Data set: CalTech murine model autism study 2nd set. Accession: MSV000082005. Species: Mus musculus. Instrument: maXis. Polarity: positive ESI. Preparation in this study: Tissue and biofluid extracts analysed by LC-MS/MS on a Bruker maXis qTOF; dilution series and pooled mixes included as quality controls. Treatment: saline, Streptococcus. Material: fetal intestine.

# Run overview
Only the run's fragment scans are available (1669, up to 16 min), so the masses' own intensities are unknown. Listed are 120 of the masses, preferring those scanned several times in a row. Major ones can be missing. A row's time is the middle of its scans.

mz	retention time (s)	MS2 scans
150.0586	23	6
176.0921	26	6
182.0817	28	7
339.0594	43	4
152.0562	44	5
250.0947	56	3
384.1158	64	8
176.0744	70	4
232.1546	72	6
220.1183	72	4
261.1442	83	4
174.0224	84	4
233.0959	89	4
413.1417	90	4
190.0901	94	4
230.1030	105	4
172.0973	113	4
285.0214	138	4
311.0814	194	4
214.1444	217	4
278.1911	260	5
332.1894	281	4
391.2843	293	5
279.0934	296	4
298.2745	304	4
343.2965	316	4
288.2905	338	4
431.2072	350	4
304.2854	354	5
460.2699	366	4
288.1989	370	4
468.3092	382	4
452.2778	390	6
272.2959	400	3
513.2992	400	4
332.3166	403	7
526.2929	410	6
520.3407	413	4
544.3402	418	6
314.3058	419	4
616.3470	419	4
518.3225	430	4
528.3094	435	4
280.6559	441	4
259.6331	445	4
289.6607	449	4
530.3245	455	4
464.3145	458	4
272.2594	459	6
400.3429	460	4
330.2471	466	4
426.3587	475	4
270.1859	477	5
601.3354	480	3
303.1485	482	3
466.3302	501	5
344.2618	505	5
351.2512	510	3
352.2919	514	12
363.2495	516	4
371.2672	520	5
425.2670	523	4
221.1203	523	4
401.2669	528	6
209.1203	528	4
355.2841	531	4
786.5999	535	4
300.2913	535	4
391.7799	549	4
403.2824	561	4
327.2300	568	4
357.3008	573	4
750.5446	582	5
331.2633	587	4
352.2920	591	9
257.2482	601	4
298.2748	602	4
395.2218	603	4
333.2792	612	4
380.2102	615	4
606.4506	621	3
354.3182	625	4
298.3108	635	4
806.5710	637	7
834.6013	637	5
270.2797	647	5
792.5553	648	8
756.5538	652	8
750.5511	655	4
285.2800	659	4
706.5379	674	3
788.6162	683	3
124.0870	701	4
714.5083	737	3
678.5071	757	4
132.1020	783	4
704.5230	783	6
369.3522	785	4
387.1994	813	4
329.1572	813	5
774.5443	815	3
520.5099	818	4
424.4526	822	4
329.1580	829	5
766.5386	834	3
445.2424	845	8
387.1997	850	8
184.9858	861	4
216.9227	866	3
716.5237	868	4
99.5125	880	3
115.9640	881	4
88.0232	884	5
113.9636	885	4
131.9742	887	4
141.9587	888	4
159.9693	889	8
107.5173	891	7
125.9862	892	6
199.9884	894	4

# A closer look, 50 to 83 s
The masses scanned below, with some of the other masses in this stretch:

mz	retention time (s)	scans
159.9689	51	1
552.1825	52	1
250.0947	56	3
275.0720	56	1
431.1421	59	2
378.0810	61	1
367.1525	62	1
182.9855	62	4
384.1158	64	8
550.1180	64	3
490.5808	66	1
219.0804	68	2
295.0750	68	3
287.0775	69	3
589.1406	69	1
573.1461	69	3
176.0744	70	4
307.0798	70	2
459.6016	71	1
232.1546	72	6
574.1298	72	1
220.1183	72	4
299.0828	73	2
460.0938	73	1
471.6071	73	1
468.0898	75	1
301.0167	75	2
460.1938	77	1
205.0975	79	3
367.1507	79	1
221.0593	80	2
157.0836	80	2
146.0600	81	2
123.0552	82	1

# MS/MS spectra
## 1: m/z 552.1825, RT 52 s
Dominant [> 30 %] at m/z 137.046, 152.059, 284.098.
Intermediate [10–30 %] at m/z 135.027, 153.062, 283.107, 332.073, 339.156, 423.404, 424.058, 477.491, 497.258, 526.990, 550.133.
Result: By mass alone: 137.046 C5H5N4O+.

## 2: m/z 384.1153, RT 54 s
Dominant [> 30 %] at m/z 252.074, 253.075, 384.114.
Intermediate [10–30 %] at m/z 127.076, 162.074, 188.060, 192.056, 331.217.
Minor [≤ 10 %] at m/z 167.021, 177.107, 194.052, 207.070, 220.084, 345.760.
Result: Tentatively S-N6-succinyladenosine, O=C(O)CC(Nc1ncnc2c1ncn2C1OC(CO)C(O)C1O)C(=O)O (C14H17N5O8, [M+H]+).
Ranked candidates for C14H17N5O8 [M+H]+: 0.51 S-N6-succinyladenosine, O=C(O)CC(Nc1ncnc2c1ncn2C1OC(CO)C(O)C1O)C(=O)O; 0.49 not listed
Fragment ions: 127.076: C7H11O2+; 167.021: C5H3N4O3+; 220.084: C9H10N5O2+; 252.074: C11H12N2O5+•; 384.114: C14H18N5O8+ (precursor)

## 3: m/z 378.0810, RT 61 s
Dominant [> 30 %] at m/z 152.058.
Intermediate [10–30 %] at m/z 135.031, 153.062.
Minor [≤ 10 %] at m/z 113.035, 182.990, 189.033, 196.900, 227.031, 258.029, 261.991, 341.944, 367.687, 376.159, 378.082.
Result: Unknown.

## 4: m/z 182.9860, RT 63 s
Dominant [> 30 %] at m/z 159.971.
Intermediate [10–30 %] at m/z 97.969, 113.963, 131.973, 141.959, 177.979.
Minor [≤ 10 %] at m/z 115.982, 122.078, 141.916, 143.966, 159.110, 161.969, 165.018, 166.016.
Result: Reads as inorganic or metal-containing ion.

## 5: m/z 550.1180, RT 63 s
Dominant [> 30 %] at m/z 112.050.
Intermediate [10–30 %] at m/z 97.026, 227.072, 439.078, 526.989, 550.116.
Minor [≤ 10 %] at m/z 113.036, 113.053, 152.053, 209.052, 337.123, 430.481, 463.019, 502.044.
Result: C18H25N5O13P+; most likely C18H24N5O13P as [M+H]+. No structure assigned. Class: Pyrimidine nucleotides.
Ranked candidates for C18H24N5O13P [M+H]+: 0.21 Nc1ccn(C2OC(CO)C(OP(=O)(O)OCC3OC(n4ccc(=O)[nH]c4=O)C(O)C3O)C2O)c(=O)n1; 0.13 Nc1ccn(C2OC(CO)C(OP(=O)(O)C(O)C3OC(n4ccc(=O)[nH]c4=O)C(O)C3O)C2O)c(=O)n1; 0.12 Nc1ccn(C2OC(CO)C(C(OP(=O)(O)O)C3OC(n4ccc(=O)[nH]c4=O)C(O)C3O)C2O)c(=O)n1; 0.08 Nc1ccn(C2OC(CC3(CO)OC(n4ccc(=O)[nH]c4=O)C(O)C3OP(=O)(O)O)C(O)C2O)c(=O)n1; 0.08 Nc1ccn(C2OC(COP(=O)(O)OC3C(O)C(CO)OC3n3ccc(=O)[nH]c3=O)C(O)C2O)c(=O)n1; 0.38 not listed
Fragment ions: 112.050: C4H6N3O+; 113.036: C2H10O3P+; 439.078: C17H18N3O9P+•; 550.116: C18H25N5O13P+ (precursor)

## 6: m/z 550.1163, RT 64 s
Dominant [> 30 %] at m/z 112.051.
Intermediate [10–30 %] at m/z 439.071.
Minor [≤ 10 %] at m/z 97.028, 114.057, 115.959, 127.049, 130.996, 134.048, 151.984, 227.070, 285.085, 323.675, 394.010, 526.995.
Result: Tentative composition C18H25N5O13P+. This scan alone may not settle the call.
Ranked candidates for C18H24N5O13P [M+H]+: 0.13 Nc1ccn(C2OC(CO)C(OP(=O)(O)OCC3OC(n4ccc(=O)[nH]c4=O)C(O)C3O)C2O)c(=O)n1; 0.08 Nc1ccn(C2OC(CO)C(OP(=O)(O)C(O)C3OC(n4ccc(=O)[nH]c4=O)C(O)C3O)C2O)c(=O)n1; 0.08 Nc1ccn(C2OC(CO)C(C(OP(=O)(O)O)C3OC(n4ccc(=O)[nH]c4=O)C(O)C3O)C2O)c(=O)n1; 0.05 Nc1ccn(C2OC(CC3(CO)OC(n4ccc(=O)[nH]c4=O)C(O)C3OP(=O)(O)O)C(O)C2O)c(=O)n1; 0.05 Nc1ccn(C2OC(COP(=O)(O)OC3C(O)C(CO)OC3n3ccc(=O)[nH]c3=O)C(O)C2O)c(=O)n1; 0.61 not listed
Fragment ions: 97.028: C5H5O2+; 112.051: C4H6N3O+

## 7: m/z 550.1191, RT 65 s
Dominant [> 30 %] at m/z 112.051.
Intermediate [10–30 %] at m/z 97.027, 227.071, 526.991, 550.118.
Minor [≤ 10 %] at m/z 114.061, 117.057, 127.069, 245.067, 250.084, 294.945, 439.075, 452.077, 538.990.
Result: Tentative composition C18H25N5O13P+.
Ranked candidates for C18H24N5O13P [M+H]+: 0.22 Nc1ccn(C2OC(CO)C(OP(=O)(O)OCC3OC(n4ccc(=O)[nH]c4=O)C(O)C3O)C2O)c(=O)n1; 0.13 Nc1ccn(C2OC(COP(=O)(O)OC3C(CO)OC(n4ccc(=O)[nH]c4=O)C3O)C(O)C2O)c(=O)n1; 0.08 Nc1ccn(C2OC(CO)C(OP(=O)(O)C(O)C3OC(n4ccc(=O)[nH]c4=O)C(O)C3O)C2O)c(=O)n1; 0.06 Nc1ccn(C2OC(CO)C(C(OP(=O)(O)O)C3OC(n4ccc(=O)[nH]c4=O)C(O)C3O)C2O)c(=O)n1; 0.04 Nc1ccn(C2OC(COP(=O)(O)OC3C(O)C(CO)OC3n3ccc(=O)[nH]c3=O)C(O)C2O)c(=O)n1; 0.47 not listed
Fragment ions: 97.027: C3H3N3O+•; 112.051: C4H6N3O+; 227.071: C14H11O3+; 294.945: C2H4N2O13P+; 550.118: C18H25N5O13P+ (precursor)

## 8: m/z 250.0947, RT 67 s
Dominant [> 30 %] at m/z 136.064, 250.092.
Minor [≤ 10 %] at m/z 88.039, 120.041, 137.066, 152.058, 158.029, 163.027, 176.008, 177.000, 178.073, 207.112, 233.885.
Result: C10H12N5O3+; most likely C10H11N5O3 as [M+H]+. No structure assigned. This scan alone may not settle the call.
Ranked candidates for C10H11N5O3 [M+H]+: 0.08 Nc1ncnc2c1ncn2C1OC(CO)C=C1O; 0.05 Nc1ncnc2c1ncn2C1C=C(O)C(CO)O1 (in silico); 0.03 Nc1ncnc2c1ncn2C1OC(CO)C2OC21; 0.84 not listed
Fragment ions: 88.039: C3H6NO2+; 136.064: C7H8N2O+•; 178.073: C7H8N5O+ (loss of C3H4O2); 250.092: C10H12N5O3+ (precursor)

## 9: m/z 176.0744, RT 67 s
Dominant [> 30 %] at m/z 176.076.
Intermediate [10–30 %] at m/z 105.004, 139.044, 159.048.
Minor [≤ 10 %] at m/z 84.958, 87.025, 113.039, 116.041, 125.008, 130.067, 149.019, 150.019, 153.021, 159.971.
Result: Neutral losses: NH3 to 159.048.

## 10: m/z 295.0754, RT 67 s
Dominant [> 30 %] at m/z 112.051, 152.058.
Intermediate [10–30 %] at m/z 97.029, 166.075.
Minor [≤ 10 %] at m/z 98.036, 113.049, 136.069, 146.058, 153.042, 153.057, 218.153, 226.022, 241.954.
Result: By mass alone: 112.051 C4H6N3O+, 97.029 C5H5O2+.

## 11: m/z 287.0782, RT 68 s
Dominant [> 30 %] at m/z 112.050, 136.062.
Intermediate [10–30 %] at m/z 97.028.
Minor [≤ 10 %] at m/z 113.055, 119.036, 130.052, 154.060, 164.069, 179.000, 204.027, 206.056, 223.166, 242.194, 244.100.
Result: By mass alone: 119.036 C5H3N4+, 97.028 C5H5O2+.

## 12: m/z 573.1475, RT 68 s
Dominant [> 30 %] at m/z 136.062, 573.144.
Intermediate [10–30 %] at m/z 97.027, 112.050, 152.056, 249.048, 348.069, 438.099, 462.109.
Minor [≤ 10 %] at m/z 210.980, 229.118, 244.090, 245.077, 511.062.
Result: Tentative composition C19H26N8O11P+.
Ranked candidates for C19H25N8O11P [M+H]+: 0.19 Nc1ccn(C2OC(COP(=O)(O)OC3C(O)C(CO)OC3n3cnc4c(N)ncnc43)C(O)C2O)c(=O)n1; 0.17 CpA, Nc1ccn(C2OC(CO)C(OP(=O)(O)OCC3OC(n4cnc5c(N)ncnc54)C(O)C3O)C2O)c(=O)n1; 0.14 Nc1ccn(C2OC(COP(=O)(O)OC3C(CO)OC(n4cnc5c(N)ncnc54)C3O)C(O)C2O)c(=O)n1; 0.04 Nc1ccn(C2OC(CO)C(O)C2OP(=O)(O)OCC2OC(n3cnc4c(N)ncnc43)C(O)C2O)c(=O)n1; 0.04 Nc1ccn(C2OC(COP(=O)(O)OC3C(O)C(CO)OC3n3cnc4ncnc(N)c43)C(O)C2O)c(=O)n1; 0.42 not listed
Fragment ions: 112.050: C4H6N3O+; 136.062: C5H6N5+; 245.077: C9H13N2O6+; 573.144: C19H26N8O11P+ (precursor)

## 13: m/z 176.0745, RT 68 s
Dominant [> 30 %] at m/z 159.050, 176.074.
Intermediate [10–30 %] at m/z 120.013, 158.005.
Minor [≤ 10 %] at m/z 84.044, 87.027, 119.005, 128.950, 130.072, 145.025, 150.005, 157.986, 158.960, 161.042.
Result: Tentative composition C7H14NO2S+.

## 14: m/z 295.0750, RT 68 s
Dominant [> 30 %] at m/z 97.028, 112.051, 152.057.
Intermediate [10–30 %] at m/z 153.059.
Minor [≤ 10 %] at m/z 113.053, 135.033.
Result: By mass alone: 112.051 C4H6N3O+, 97.028 C5H5O2+.

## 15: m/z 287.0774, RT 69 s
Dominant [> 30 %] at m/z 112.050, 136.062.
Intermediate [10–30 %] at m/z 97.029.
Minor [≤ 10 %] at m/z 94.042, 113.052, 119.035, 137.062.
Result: By mass alone: 136.062 C5H6N5+, 112.050 C4H6N3O+, 97.029 C5H5O2+. Possible markers: 136.062 (protonated adenine).

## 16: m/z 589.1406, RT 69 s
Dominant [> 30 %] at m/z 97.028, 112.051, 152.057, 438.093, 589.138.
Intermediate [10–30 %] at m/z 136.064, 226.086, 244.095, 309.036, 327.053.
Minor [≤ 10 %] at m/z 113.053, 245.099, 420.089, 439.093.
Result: Tentatively Nc1ccn(C2OC(COP(=O)(O)OC3C(CO)OC(n4cnc5c(=O)[nH]c(N)nc54)C3O)C(O)C2O)c(=O)n1 or a related isomer (C19H25N8O12P, [M+H]+).
Ranked candidates for C19H25N8O12P [M+H]+: 0.15 Nc1ccn(C2OC(COP(=O)(O)OC3C(CO)OC(n4cnc5c(=O)[nH]c(N)nc54)C3O)C(O)C2O)c(=O)n1; 0.06 Nc1ccn(C2OC(CO)C(OP(=O)(O)OCC3OC(n4cnc5c(=O)[nH]c(N)nc54)C(O)C3O)C2O)c(=O)n1; 0.03 N=c1ccn(C2OC(CO)C(O)C2OP(=O)(O)OCC2OC(n3cnc4c(O)nc(=N)[nH]c43)C(O)C2O)c(O)n1; 0.76 not listed
Fragment ions: 97.028: C5H5O2+; 112.051: C4H6N3O+; 152.057: C5H6N5O+; 589.138: C19H26N8O12P+ (precursor)

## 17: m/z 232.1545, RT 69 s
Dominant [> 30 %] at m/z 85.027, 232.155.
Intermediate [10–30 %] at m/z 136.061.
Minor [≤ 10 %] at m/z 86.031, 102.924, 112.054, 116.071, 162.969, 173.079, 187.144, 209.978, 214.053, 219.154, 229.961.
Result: Composition C11H22NO4+; not identified further.

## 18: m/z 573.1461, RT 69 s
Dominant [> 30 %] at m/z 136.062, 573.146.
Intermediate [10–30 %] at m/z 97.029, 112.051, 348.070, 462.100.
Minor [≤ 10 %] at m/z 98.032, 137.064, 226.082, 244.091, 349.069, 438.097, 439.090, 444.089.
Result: Tentatively Nc1ccn(C2OC(CO)C(O)C2OP(=O)(O)OCC2OC(n3cnc4c(N)ncnc43)C(O)C2O)c(=O)n1 or a related isomer (C19H25N8O11P, [M+H]+). Class: Pyrimidine nucleotides.
Fragment ions: 97.029: C5H5O2+; 112.051: C4H6N3O+; 136.062: C5H6N5+; 444.089: C10H19N7O11P+; 573.146: C19H26N8O11P+ (precursor)

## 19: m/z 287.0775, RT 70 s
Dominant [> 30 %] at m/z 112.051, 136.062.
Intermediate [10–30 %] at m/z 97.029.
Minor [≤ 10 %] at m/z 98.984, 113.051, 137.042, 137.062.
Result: By mass alone: 136.062 C5H6N5+, 112.051 C4H6N3O+, 97.029 C5H5O2+. Possible markers: 136.062 (protonated adenine).

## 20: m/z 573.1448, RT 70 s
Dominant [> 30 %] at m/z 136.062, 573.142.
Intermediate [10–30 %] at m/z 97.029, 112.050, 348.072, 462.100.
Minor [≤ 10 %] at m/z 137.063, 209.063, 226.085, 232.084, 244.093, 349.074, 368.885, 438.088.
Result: Tentatively Nc1ccn(C2OC(CO)C(O)C2OP(=O)(O)OCC2OC(n3cnc4c(N)ncnc43)C(O)C2O)c(=O)n1 or a related isomer (C19H25N8O11P, [M+H]+). Class: Pyrimidine nucleotides.
Fragment ions: 97.029: C5H5O2+; 112.050: C4H6N3O+; 136.062: C5H6N5+; 573.142: C19H26N8O11P+ (precursor)

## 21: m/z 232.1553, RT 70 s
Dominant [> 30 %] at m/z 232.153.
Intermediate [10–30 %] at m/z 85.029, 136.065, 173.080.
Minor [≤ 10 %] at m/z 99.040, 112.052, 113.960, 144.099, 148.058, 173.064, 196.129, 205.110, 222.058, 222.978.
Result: Tentative composition C11H22NO4+.

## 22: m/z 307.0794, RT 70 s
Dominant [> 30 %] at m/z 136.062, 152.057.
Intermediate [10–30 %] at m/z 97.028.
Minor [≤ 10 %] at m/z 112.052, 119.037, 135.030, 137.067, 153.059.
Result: By mass alone: 136.062 C5H6N5+, 135.030 C5H3N4O+, 97.028 C5H5O2+. Possible markers: 136.062 (protonated adenine).

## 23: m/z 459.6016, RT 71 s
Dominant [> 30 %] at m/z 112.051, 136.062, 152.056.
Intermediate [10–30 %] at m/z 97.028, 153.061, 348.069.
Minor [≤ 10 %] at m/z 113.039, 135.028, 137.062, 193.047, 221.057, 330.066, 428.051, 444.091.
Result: By mass alone: 136.062 C5H6N5+, 112.051 C4H6N3O+, 97.028 C5H5O2+. Possible markers: 136.062 (protonated adenine).

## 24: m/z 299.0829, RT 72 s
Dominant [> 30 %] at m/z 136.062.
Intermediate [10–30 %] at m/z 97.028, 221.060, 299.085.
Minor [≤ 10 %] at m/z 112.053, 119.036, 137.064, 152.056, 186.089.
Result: By mass alone: 97.028 C5H5O2+.

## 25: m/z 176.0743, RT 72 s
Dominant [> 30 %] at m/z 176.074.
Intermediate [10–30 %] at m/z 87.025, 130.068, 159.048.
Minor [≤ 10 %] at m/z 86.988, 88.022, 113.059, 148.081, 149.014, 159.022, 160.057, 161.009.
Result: C7H14NO2S+; most likely C7H13NO2S as [M+H]+. No structure assigned. This scan alone may not settle the call.
Fragment ions: 88.022: C3H6NS+ (loss of C4H8O2); 113.059: C6H9O2+ (loss of CH5NS); 130.068: C6H12NS+ (loss of CH2O2); 159.048: C7H11O2S+ (loss of NH3); 176.074: C7H14NO2S+ (precursor)

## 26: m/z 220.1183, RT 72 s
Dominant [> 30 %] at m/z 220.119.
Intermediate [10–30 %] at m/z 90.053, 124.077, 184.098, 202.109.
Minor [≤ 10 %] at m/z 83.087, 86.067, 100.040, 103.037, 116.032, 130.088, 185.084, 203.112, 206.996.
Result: Composition C9H18NO5+; not identified further. This scan alone may not settle the call.

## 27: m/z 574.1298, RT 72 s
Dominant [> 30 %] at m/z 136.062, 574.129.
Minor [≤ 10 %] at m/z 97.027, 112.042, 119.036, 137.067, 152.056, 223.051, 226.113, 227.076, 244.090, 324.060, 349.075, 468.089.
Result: C19H25N7O12P+; most likely C19H24N7O12P as [M+H]+. No structure assigned.
Ranked candidates for C19H24N7O12P [M+H]+: 0.21 Nc1ncnc2c1ncn2C1OC(CO)C(OP(=O)(O)OCC2OC(n3ccc(=O)[nH]c3=O)C(O)C2O)C1O; 0.15 Uridylyladenosine, Nc1ncnc2c1ncn2C1OC(COP(=O)(O)OC2C(CO)OC(n3ccc(=O)[nH]c3=O)C2O)C(O)C1O; 0.07 Nc1ncnc2c1ncn2C1OC(CC(OP(=O)(O)O)C2OC(n3ccc(=O)[nH]c3=O)C(O)C2O)C(O)C1O; 0.05 Nc1ncnc2c1ncn2C1OC(CO)C(O)C1OP(=O)(O)OCC1OC(n2ccc(=O)[nH]c2=O)C(O)C1O; 0.05 Nc1ncnc2c1ncn2C1OC(CC2(n3ccc(=O)[nH]c3=O)OC(COP(=O)(O)O)C(O)C2O)C(O)C1O; 0.47 not listed
Fragment ions: 119.036: C5H3N4+; 136.062: C5H6N5+; 227.076: C7H15O8+; 574.129: C19H25N7O12P+ (precursor)

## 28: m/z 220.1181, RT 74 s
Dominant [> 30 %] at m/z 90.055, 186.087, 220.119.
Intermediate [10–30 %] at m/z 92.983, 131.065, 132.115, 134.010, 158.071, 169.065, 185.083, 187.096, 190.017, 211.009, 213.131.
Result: C9H18NO5+; most likely C9H17NO5 as [M+H]+. No structure assigned.

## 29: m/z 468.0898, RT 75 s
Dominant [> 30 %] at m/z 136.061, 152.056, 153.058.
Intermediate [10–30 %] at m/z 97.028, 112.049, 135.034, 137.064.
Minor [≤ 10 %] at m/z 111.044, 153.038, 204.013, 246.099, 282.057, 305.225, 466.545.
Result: By mass alone: 111.044 C6H7O2+, 97.028 C5H5O2+.

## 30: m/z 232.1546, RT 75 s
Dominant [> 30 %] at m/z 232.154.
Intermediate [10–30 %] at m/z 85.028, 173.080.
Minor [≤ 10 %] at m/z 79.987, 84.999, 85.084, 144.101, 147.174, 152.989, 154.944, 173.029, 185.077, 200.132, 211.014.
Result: CAR 4:0, C11H21NO4, [M+H]+; acylcarnitine by its class-specific fragments.
Fragment ions: 85.028: C4H5O2+; 144.101: C7H14NO2+ (loss of C4H8O2); 173.080: C8H13O4+ (loss of C3H9N); 232.154: C11H22NO4+ (precursor)

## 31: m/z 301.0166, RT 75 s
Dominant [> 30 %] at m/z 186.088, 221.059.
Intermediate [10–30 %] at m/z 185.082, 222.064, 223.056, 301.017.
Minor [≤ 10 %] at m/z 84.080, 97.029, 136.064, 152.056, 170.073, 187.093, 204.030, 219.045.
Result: Neutral losses: SO3 to 221.059. By mass alone: 97.029 C5H5O2+.

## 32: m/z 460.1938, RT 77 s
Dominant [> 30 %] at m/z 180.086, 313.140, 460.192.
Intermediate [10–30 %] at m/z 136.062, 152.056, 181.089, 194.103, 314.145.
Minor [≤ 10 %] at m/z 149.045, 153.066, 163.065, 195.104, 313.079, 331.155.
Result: [M+H]+ of C20H25N7O6: 5-methyltetrahydrofolic acid, CN1c2c(nc(N)[nH]c2=O)NCC1CNc1ccc(C(=O)NC(CCC(=O)O)C(=O)O)cc1, or an isomer much like it. Class: Pteridines and derivatives.
Ranked candidates for C20H25N7O6 [M+H]+: 0.45 5-methyltetrahydrofolic acid, CN1c2c(nc(N)[nH]c2=O)NCC1CNc1ccc(C(=O)NC(CCC(=O)O)C(=O)O)cc1; 0.55 not listed
Fragment ions: 136.062: C5H6N5+; 152.056: C4H10NO5+; 153.066: C7H9N2O2+; 180.086: C6H14NO5+; 460.192: C20H26N7O6+ (precursor)

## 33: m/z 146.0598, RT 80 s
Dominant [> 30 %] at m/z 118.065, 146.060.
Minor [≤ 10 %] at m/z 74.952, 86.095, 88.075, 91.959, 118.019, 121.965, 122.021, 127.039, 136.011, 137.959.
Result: Composition C9H8NO+; not identified further. Class: Indoles and derivatives. This scan alone may not settle the call.
Fragment ions: 118.065: C8H8N+ (loss of CO); 146.060: C9H8NO+ (precursor)

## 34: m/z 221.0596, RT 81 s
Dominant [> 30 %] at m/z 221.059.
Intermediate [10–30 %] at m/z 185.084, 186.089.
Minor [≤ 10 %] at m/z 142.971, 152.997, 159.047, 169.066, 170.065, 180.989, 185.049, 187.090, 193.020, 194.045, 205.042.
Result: Composition C10H10ClN4+; not identified further. This scan alone may not settle the call.

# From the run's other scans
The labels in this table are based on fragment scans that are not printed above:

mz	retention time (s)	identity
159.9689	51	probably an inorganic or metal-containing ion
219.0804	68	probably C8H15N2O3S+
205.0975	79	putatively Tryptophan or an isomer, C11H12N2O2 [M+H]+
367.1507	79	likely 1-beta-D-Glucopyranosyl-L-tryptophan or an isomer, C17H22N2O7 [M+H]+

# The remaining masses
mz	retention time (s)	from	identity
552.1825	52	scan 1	unlabelled
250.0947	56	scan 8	probably C10H11N5O3 [M+H]+
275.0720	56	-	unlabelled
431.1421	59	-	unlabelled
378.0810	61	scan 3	unlabelled
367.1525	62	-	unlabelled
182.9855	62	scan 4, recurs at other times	probably an inorganic or metal-containing ion (perhaps background, or a peak's tail)
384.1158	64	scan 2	tentatively S-N6-succinyladenosine, C14H17N5O8 [M+H]+
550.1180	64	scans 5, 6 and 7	probably C18H24N5O13P [M+H]+
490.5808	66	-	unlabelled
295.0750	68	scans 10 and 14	unlabelled
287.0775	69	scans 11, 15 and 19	unlabelled
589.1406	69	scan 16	tentatively Nc1ccn(C2OC(COP(=O)(O)OC3C(CO)OC(n4cnc5c(=O)[nH]c(N)nc54)C3O)C(O)C2O)c(=O)n1 or an isomer, C19H25N8O12P [M+H]+
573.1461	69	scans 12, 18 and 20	tentatively Nc1ccn(C2OC(CO)C(O)C2OP(=O)(O)OCC2OC(n3cnc4c(N)ncnc43)C(O)C2O)c(=O)n1 or an isomer, C19H25N8O11P [M+H]+
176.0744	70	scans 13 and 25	probably C7H13NO2S [M+H]+
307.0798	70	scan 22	unlabelled
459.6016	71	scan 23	unlabelled
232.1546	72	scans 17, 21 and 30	CAR 4:0, C11H21NO4 [M+H]+
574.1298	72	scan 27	probably C19H24N7O12P [M+H]+
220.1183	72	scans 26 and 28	probably C9H17NO5 [M+H]+
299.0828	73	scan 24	unlabelled
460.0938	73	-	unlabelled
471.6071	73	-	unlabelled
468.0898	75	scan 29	unlabelled
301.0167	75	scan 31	unlabelled
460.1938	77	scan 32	5-methyltetrahydrofolic acid or an isomer, C20H25N7O6 [M+H]+
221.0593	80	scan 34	probably C10H10ClN4+
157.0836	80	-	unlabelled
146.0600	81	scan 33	probably C9H8NO+
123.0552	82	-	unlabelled